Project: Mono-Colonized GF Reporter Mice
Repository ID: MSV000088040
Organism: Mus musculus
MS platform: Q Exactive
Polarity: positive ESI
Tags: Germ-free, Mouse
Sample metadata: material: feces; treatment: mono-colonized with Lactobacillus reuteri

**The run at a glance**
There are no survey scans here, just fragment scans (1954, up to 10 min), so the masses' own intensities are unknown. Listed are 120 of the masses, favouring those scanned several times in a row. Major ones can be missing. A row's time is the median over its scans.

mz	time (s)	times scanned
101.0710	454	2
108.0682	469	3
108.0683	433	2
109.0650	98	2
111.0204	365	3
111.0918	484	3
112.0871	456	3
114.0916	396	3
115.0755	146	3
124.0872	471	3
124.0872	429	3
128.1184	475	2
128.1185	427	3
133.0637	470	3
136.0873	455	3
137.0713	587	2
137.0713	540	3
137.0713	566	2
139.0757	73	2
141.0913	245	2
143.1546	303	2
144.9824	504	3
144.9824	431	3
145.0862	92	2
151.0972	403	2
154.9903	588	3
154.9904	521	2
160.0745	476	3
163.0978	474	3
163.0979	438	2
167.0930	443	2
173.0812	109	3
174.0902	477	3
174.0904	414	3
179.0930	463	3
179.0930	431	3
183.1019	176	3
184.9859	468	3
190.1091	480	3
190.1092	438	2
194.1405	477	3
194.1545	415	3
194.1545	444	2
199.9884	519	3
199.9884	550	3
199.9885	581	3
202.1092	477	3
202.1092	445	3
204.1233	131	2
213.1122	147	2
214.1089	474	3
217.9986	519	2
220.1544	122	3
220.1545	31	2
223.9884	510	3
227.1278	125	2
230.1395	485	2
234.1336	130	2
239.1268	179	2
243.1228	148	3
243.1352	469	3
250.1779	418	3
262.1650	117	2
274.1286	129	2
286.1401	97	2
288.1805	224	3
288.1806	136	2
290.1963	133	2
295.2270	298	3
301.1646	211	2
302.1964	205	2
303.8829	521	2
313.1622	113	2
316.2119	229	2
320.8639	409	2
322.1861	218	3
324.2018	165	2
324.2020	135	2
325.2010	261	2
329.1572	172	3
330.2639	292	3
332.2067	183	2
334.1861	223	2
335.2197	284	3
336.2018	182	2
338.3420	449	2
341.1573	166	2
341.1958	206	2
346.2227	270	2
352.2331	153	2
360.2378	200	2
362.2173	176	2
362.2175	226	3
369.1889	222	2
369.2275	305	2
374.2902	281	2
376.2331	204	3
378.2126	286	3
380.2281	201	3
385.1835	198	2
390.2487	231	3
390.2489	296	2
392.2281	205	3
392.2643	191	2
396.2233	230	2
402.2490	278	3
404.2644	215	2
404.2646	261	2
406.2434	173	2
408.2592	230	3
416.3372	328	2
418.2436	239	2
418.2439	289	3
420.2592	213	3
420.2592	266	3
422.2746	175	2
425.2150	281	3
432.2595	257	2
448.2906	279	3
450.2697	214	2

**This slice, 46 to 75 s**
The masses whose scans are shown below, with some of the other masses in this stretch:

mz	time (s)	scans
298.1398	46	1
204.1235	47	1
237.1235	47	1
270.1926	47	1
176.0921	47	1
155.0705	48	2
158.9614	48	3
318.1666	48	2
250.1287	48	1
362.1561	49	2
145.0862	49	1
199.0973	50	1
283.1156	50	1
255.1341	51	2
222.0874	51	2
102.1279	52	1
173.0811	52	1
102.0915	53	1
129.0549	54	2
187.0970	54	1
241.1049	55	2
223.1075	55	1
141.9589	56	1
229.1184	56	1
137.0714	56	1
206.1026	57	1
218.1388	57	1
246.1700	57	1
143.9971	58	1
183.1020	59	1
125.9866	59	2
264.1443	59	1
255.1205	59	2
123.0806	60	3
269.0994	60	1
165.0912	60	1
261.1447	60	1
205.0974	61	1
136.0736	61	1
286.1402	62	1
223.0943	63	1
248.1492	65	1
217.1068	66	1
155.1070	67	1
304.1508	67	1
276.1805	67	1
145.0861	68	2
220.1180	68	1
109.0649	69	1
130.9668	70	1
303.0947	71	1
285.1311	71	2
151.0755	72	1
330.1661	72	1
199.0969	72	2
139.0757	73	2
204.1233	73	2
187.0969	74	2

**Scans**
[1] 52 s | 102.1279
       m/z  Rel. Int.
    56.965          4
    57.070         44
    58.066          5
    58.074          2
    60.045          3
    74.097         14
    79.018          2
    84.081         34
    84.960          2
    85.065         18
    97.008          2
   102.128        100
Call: Tentatively Triethylamine, CCN(CC)CC (C6H15N, [M+H]+).
Possible structures for C6H15N [M+H]+ (probability):
- 69% Triethylamine, CCN(CC)CC
- 3% N,N-dimethylbutylamine, CCCCN(C)C
- 28% other
Annotated peaks:
- 57.070: C4H9+
- 58.066: C3H8N+
- 74.097: C4H12N+
- 102.128: C6H16N+ (precursor)

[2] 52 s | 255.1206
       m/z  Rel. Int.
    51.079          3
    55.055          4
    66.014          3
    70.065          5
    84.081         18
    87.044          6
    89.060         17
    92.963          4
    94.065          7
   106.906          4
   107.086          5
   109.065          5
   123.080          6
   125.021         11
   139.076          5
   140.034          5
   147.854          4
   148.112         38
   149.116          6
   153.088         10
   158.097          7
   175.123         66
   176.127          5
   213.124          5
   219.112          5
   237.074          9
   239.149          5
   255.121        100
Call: Low-mass fragments fit 158.097 C11H12N+, 148.112 C10H14N+, 94.065 C6H8N+, 89.060 C4H9O2+, 87.044 C4H7O2+, 84.081 C5H10N+, 70.065 C4H8N+, 55.055 C4H7+. Possible markers: 89.060 (polyethylene glycol unit), 84.081 (lysine or pipecolate immonium). No confident formula. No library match.

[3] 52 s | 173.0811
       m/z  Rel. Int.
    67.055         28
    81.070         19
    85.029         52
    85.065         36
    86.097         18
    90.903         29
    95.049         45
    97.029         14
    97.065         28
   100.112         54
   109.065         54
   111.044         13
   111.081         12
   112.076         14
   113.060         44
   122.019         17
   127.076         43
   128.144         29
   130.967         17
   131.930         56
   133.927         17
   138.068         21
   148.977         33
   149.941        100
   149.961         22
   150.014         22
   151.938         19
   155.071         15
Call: Mass differences fit H2O to 155.071, CH2O2 to 127.076, C2H4O2 to 113.060, CH2O2 + H2O to 109.065. Low-mass fragments fit 155.071 C8H11O3+, 127.076 C7H11O2+, 113.060 C6H9O2+, 112.076 C6H10NO+, 111.081 C7H11O+, 111.044 C6H7O2+, 109.065 C7H9O+, 97.065 C6H9O+, 97.029 C5H5O2+, 95.049 C6H7O+, 85.065 C5H9O+, 85.029 C4H5O2+, 81.070 C6H9+, 67.055 C5H7+. No confident formula. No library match.

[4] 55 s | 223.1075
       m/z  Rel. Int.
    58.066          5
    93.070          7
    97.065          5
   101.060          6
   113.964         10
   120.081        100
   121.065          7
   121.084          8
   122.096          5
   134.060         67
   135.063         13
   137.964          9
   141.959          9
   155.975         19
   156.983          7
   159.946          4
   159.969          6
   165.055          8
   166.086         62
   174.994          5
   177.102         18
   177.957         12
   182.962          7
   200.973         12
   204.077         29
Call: Tentatively Glycyl-phenylalanine, NCC(=O)NC(Cc1ccccc1)C(=O)O or a related isomer (C11H14N2O3, [M+H]+). Likely class: Carboxylic acids and derivatives.
Annotated peaks:
- 58.066: C3H8N+
- 93.070: C7H9+
- 97.065: C6H9O+
- 101.060: C5H9O2+
- 120.081: C8H10N+
- 121.065: C8H9O+
- 122.096: C8H12N+
- 134.060: C8H8NO+
- 165.055: C9H9O3+
- 166.086: C9H12NO2+
- 177.102: C10H13N2O+

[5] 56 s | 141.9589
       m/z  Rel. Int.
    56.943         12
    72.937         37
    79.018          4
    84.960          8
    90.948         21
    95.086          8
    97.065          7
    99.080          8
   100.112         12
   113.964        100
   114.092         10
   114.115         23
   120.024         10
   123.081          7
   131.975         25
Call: Likely inorganic or metal-containing ion.

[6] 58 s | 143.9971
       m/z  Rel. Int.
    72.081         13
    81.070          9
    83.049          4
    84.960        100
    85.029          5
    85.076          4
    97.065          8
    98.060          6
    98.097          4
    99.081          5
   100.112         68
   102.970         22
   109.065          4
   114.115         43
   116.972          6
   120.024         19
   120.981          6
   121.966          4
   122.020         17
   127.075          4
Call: No confident formula. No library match.

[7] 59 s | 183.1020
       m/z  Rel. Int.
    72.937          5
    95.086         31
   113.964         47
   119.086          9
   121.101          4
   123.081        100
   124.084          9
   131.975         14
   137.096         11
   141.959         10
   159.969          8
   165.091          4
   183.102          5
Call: C10H15O3+; most likely C10H14O3 as [M+H]+. No structure assigned.
Annotated peaks:
- 95.086: C7H11+
- 119.086: C9H11+
- 165.091: C10H13O2+
- 183.102: C10H15O3+ (precursor)

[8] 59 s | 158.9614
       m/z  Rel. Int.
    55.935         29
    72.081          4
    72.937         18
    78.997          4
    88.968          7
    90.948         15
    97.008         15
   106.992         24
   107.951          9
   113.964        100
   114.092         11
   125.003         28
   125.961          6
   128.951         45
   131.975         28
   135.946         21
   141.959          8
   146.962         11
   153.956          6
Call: Likely salt cluster ion.

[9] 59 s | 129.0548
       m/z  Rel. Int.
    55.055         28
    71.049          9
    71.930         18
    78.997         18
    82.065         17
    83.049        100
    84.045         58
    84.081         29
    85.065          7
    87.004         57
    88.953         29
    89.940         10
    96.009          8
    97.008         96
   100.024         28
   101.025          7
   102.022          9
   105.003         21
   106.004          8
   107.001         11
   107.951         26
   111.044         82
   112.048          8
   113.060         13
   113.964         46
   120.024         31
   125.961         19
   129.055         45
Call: Mass differences fit H2O to 111.044, CH2O2 to 83.049, C2H2O3 to 55.055. Low-mass fragments fit 113.060 C6H9O2+, 111.044 C6H7O2+, 85.065 C5H9O+, 84.045 C4H6NO+, 83.049 C5H7O+, 71.049 C4H7O+, 55.055 C4H7+. Possible markers: 84.045 (glutamate or glutamine fragment). No confident formula. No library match.

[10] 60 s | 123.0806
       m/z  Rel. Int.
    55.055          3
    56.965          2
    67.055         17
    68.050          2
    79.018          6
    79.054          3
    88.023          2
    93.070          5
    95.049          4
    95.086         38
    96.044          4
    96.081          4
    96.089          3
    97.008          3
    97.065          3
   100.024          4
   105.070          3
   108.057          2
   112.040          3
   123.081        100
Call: C8H11O+; most likely C8H10O as [M+H]+. No structure assigned.
Annotated peaks:
- 55.055: C4H7+
- 67.055: C5H7+
- 79.018: C5H3O+
- 79.054: C6H7+
- 93.070: C7H9+
- 95.049: C6H7O+
- 95.086: C7H11+
- 97.065: C6H9O+
- 105.070: C8H9+

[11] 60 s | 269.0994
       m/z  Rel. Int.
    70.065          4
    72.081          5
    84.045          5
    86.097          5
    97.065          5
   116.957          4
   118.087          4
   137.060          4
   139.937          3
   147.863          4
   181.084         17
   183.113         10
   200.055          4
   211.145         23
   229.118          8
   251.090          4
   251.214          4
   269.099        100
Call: Low-mass fragments fit 118.087 C5H12NO2+, 97.065 C6H9O+, 86.097 C5H12N+, 84.045 C4H6NO+, 72.081 C4H10N+, 70.065 C4H8N+. Possible markers: 86.097 (leucine or isoleucine immonium), 84.045 (glutamate or glutamine fragment), 70.065 (proline immonium). No confident formula. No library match.

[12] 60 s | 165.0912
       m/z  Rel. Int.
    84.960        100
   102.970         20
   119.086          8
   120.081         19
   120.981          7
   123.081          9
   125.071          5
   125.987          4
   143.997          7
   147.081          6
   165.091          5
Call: Low-mass fragments fit 125.071 C6H9N2O+, 120.081 C8H10N+, 119.086 C9H11+. Possible markers: 120.081 (phenylalanine immonium). No confident formula. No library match.

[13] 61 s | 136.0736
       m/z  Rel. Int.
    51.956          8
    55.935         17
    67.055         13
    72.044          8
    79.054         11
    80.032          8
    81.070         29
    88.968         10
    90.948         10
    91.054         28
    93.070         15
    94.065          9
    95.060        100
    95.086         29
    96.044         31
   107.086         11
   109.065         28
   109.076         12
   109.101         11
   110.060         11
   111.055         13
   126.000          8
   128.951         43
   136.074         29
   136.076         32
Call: Tentative composition C8H10NO+.

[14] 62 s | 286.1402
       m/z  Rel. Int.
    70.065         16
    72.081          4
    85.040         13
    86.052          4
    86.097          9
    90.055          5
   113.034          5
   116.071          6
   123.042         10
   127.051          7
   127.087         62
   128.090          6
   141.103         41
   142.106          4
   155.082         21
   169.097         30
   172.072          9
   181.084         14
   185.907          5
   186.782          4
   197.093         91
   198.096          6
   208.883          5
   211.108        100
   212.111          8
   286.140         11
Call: C12H20N3O5+; most likely C12H19N3O5 as [M+H]+. No structure assigned. Likely class: Carboxylic acids and derivatives.
Annotated peaks:
- 70.065: C4H8N+
- 72.081: C4H10N+
- 85.040: C3H5N2O+
- 86.097: C5H12N+
- 90.055: C3H8NO2+
- 113.034: C4H5N2O2+
- 116.071: C5H10NO2+
- 123.042: C5H5N3O+•
- 127.051: C5H7N2O2+
- 127.087: C6H11N2O+
- 141.103: C7H13N2O+
- 155.082: C7H11N2O2+
- 169.097: C8H13N2O2+
- 172.072: C6H10N3O3+
- 197.093: C9H13N2O3+
- 211.108: C10H15N2O3+
- 286.140: C12H20N3O5+ (precursor)

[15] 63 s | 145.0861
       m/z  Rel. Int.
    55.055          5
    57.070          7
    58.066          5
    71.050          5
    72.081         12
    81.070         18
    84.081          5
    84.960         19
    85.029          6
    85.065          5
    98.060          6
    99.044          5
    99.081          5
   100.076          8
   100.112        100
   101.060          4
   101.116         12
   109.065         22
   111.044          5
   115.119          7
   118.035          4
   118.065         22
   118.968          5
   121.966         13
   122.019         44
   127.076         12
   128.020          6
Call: C7H13O3+; most likely C7H12O3 as [M+H]+. No structure assigned. Some main peaks are unassigned, so the spectrum may be mixed.

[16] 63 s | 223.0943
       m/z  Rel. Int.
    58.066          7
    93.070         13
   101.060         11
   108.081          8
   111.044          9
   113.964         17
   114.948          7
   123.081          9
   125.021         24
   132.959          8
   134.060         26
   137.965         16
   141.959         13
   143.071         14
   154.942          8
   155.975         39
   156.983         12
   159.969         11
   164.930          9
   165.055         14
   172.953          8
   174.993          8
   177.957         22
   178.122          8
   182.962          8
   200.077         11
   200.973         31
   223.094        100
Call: Ion formula C10H16NaO4+; adduct and structure open. This ion alone may not settle the call.

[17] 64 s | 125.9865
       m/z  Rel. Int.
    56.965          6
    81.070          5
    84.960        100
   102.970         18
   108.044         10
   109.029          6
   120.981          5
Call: Reads as calcium adduct ion (CaC3H4NO2+).

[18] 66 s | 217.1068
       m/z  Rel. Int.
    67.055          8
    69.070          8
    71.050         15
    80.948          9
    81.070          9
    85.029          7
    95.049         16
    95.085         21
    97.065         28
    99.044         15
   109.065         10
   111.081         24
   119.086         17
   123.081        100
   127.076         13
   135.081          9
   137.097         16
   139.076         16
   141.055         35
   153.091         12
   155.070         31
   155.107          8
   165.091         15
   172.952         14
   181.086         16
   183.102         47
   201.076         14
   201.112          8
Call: C10H17O5+; most likely C10H16O5 as [M+H]+. No structure assigned.
Annotated peaks:
- 67.055: C5H7+
- 69.070: C5H9+
- 71.050: C4H7O+
- 81.070: C6H9+
- 85.029: C4H5O2+
- 95.049: C6H7O+
- 95.085: C7H11+
- 97.065: C6H9O+
- 99.044: C5H7O2+
- 109.065: C7H9O+
- 111.081: C7H11O+
- 119.086: C9H11+
- 127.076: C7H11O2+
- 135.081: C9H11O+
- 139.076: C8H11O2+
- 141.055: C7H9O3+
- 153.091: C9H13O2+
- 155.070: C8H11O3+
- 155.107: C9H15O2+
- 181.086: C10H13O3+
- 201.076: C9H13O5+

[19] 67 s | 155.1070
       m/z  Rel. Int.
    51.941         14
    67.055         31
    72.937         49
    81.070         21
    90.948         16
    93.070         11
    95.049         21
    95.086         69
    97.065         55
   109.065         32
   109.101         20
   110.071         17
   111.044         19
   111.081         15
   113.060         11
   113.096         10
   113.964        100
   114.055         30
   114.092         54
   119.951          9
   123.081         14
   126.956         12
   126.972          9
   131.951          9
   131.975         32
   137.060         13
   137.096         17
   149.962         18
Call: C9H15O2+; most likely C9H14O2 as [M+H]+. No structure assigned.

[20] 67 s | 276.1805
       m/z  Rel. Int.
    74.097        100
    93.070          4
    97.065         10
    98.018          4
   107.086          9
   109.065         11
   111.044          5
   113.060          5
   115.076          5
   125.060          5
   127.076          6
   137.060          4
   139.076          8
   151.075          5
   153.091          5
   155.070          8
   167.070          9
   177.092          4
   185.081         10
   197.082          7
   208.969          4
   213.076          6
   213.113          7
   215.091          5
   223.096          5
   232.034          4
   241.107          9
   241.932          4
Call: Tentative composition C13H26NO5+. A better scan would help confirm this.
Annotated peaks:
- 74.097: C4H12N+
- 93.070: C7H9+
- 97.065: C6H9O+
- 107.086: C8H11+
- 109.065: C7H9O+
- 111.044: C6H7O2+
- 113.060: C6H9O2+
- 115.076: C6H11O2+
- 125.060: C7H9O2+
- 127.076: C7H11O2+
- 137.060: C8H9O2+
- 139.076: C8H11O2+
- 151.075: C9H11O2+
- 177.092: C11H13O2+
- 213.113: C11H17O4+

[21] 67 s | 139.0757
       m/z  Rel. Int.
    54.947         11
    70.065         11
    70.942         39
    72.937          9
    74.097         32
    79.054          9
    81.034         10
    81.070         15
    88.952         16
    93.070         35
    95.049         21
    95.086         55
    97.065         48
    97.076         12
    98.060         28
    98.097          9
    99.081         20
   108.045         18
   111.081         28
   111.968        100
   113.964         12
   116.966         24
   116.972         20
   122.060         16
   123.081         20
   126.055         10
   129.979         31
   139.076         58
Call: Mass differences fit CO to 111.081, C2H2O to 97.065, CO2 to 95.086, CH2O2 to 93.070. Low-mass fragments fit 111.081 C7H11O+, 108.045 C6H6NO+, 99.081 C6H11O+, 98.060 C5H8NO+, 97.076 C5H9N2+, 97.065 C6H9O+, 95.086 C7H11+, 95.049 C6H7O+, 93.070 C7H9+, 81.070 C6H9+, 81.034 C5H5O+, 79.054 C6H7+, 74.097 C4H12N+, 70.065 C4H8N+. No confident formula. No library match.

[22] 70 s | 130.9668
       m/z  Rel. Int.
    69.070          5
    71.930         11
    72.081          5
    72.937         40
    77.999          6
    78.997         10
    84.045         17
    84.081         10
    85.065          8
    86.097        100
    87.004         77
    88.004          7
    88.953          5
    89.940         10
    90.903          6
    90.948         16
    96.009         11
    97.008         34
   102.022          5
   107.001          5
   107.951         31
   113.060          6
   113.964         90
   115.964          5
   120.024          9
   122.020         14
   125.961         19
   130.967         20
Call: Reads as iron adduct ion (FeC2H5NO2+). A better scan would help confirm this.

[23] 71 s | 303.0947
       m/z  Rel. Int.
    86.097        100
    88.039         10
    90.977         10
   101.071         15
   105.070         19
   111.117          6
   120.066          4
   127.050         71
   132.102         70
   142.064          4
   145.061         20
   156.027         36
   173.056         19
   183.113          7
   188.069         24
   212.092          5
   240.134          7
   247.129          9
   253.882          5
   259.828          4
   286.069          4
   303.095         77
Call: Tentatively Asp-Phe, NC(CC(=O)O)C(=O)NC(Cc1ccccc1)C(=O)O or a related isomer (C13H16N2O5, [M+Na]+). Likely class: Carboxylic acids and derivatives.
Annotated peaks:
- 86.097: C5H12N+
- 88.039: C3H6NO2+
- 101.071: C4H9N2O+
- 105.070: C8H9+
- 120.066: C4H10NO3+
- 127.050: C5H7N2O2+
- 142.064: C8H9NNa+
- 145.061: C5H9N2O3+
- 156.027: C4H7NNaO4+
- 173.056: C6H9N2O4+
- 183.113: C9H15N2O2+
- 188.069: C9H11NNaO2+
- 212.092: C10H14NO4+
- 286.069: C13H13NNaO5+
- 303.095: C13H16N2NaO5+ (precursor)

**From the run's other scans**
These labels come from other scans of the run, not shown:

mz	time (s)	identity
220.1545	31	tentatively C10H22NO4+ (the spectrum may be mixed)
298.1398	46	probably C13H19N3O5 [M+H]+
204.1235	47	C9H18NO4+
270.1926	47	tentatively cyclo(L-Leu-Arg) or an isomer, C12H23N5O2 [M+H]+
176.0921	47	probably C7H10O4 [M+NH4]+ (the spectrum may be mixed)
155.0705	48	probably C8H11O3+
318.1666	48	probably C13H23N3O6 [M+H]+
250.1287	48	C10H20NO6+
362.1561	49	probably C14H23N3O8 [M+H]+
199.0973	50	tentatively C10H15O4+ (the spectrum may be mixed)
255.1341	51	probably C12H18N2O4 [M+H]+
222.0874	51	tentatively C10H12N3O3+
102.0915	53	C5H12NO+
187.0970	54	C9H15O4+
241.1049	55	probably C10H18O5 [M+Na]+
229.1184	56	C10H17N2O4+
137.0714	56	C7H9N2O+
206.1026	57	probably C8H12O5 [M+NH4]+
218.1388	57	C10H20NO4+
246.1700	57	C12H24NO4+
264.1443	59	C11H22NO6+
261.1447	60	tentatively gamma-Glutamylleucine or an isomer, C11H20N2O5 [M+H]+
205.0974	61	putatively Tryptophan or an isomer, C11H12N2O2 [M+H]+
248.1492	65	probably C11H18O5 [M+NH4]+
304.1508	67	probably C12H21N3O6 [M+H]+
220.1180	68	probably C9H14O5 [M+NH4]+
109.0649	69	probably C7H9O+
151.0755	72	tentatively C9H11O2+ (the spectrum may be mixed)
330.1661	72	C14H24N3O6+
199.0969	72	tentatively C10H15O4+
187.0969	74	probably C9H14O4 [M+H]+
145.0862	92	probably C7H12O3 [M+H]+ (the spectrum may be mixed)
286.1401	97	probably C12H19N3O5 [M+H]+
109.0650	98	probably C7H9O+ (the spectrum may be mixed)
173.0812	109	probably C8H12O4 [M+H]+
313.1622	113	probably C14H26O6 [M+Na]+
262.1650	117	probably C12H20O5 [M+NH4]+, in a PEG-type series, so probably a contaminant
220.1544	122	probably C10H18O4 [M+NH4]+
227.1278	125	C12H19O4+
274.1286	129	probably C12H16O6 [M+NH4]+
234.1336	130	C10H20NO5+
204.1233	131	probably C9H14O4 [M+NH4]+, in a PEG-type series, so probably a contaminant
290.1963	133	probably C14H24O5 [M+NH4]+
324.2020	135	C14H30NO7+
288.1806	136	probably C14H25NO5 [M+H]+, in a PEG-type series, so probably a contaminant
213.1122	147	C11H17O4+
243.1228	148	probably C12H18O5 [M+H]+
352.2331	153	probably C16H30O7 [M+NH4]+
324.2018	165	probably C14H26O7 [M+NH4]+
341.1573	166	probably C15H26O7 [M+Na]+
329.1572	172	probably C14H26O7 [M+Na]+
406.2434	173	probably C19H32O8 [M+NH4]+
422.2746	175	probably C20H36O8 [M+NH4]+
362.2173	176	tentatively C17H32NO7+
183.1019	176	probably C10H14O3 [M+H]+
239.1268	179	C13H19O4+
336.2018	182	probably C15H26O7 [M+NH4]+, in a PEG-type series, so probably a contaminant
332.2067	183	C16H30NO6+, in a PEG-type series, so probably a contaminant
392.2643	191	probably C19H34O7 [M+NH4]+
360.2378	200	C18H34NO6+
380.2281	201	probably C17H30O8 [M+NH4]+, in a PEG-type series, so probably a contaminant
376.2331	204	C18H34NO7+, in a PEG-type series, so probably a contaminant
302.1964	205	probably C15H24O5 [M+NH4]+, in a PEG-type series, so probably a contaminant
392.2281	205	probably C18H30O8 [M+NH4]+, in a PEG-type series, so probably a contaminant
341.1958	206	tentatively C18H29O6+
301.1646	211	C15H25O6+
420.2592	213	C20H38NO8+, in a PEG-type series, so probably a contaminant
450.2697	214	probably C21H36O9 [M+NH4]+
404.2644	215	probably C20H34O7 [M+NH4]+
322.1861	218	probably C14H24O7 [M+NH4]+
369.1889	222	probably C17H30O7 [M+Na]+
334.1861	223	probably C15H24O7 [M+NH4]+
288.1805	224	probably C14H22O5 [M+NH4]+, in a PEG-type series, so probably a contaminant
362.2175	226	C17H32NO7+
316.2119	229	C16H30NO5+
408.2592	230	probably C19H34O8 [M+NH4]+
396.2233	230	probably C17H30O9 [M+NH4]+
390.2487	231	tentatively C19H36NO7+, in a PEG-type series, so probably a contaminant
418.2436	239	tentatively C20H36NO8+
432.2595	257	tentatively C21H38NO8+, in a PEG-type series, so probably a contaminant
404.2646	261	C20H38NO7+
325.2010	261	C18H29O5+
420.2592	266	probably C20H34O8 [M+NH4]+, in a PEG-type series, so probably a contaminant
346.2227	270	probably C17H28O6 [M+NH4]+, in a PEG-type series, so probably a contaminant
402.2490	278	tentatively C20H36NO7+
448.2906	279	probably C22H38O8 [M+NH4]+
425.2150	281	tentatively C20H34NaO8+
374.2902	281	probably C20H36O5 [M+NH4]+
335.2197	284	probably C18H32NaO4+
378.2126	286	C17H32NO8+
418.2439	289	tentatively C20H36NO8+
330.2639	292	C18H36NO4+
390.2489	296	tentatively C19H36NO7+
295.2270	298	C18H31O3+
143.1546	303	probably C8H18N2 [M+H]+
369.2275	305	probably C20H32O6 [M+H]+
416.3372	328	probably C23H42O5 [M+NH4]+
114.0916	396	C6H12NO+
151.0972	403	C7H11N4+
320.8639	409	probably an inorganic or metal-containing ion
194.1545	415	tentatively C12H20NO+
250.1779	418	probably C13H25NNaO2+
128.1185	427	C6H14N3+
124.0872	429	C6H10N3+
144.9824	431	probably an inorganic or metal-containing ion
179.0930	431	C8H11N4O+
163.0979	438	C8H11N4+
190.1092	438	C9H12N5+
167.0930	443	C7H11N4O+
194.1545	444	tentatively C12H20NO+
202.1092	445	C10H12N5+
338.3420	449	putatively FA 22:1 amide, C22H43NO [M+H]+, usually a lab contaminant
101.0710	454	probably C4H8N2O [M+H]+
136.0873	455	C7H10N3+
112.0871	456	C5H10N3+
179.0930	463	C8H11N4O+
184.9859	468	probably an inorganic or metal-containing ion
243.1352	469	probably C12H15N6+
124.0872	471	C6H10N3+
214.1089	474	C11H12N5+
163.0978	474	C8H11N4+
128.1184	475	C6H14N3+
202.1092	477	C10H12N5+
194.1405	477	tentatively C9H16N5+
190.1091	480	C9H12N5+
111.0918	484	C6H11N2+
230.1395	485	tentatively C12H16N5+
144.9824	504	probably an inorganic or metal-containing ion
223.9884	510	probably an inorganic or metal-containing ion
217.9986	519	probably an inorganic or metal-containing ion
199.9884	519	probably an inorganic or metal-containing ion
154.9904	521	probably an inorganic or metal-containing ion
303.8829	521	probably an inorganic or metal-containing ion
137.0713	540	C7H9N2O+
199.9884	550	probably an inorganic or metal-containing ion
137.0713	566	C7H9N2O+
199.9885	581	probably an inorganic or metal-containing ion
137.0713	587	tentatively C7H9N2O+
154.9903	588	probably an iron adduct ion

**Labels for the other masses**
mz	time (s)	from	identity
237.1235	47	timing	probably [M+H-H2O]+ of the molecule that gives 255.1341 (C12H18N2O4)
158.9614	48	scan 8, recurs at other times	probably a salt cluster ion (perhaps background, or a peak's tail)
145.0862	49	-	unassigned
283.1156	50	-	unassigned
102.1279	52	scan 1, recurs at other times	tentatively Triethylamine, C6H15N [M+H]+, usually a lab contaminant (perhaps background, or a peak's tail)
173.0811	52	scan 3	unassigned
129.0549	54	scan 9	unassigned
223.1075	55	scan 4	tentatively Glycyl-phenylalanine or an isomer, C11H14N2O3 [M+H]+
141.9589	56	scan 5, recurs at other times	probably an inorganic or metal-containing ion (perhaps background, or a peak's tail)
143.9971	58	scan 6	unassigned
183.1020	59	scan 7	probably C10H14O3 [M+H]+
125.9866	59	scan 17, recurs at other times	probably a calcium adduct ion (perhaps background, or a peak's tail)
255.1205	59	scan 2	unassigned
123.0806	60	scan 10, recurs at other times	probably C8H10O [M+H]+ (perhaps background, or a peak's tail)
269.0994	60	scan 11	unassigned
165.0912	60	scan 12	unassigned
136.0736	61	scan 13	tentatively C8H10NO+
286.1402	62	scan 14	probably C12H19N3O5 [M+H]+
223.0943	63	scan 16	probably C10H16NaO4+
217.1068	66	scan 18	probably C10H16O5 [M+H]+
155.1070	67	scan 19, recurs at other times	probably C9H14O2 [M+H]+ (perhaps background, or a peak's tail)
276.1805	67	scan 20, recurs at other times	tentatively C13H26NO5+ (perhaps background, or a peak's tail)
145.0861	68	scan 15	probably C7H12O3 [M+H]+ (the spectrum may be mixed)
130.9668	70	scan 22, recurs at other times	probably an iron adduct ion (perhaps background, or a peak's tail)
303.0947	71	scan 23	tentatively Asp-Phe or an isomer, C13H16N2O5 [M+Na]+
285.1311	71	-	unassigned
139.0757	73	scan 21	unassigned
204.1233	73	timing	probably [M+NH4]+ of the molecule that gives 187.0969 (C9H14O4)
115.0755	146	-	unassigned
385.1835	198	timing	probably [M+Na]+ of the molecule that gives 380.2281 (C17H30O8), in a PEG-type series, so probably a contaminant
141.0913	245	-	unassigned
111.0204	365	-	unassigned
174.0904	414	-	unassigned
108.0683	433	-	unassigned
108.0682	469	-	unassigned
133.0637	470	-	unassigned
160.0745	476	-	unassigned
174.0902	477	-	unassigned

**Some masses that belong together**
- At 51 s, 2 masses probably come from one molecule, C12H18N2O4: 255.1341 [M+H]+ and 237.1235 [M+H-H2O]+.
- At 74 s, 2 masses probably come from one molecule, C9H14O4: 187.0969 [M+H]+ and 204.1233 [M+NH4]+.
- At 201 s, 2 masses probably come from one molecule, C17H30O8, in a PEG-type series, so probably a contaminant: 380.2281 [M+NH4]+ and 385.1835 [M+Na]+.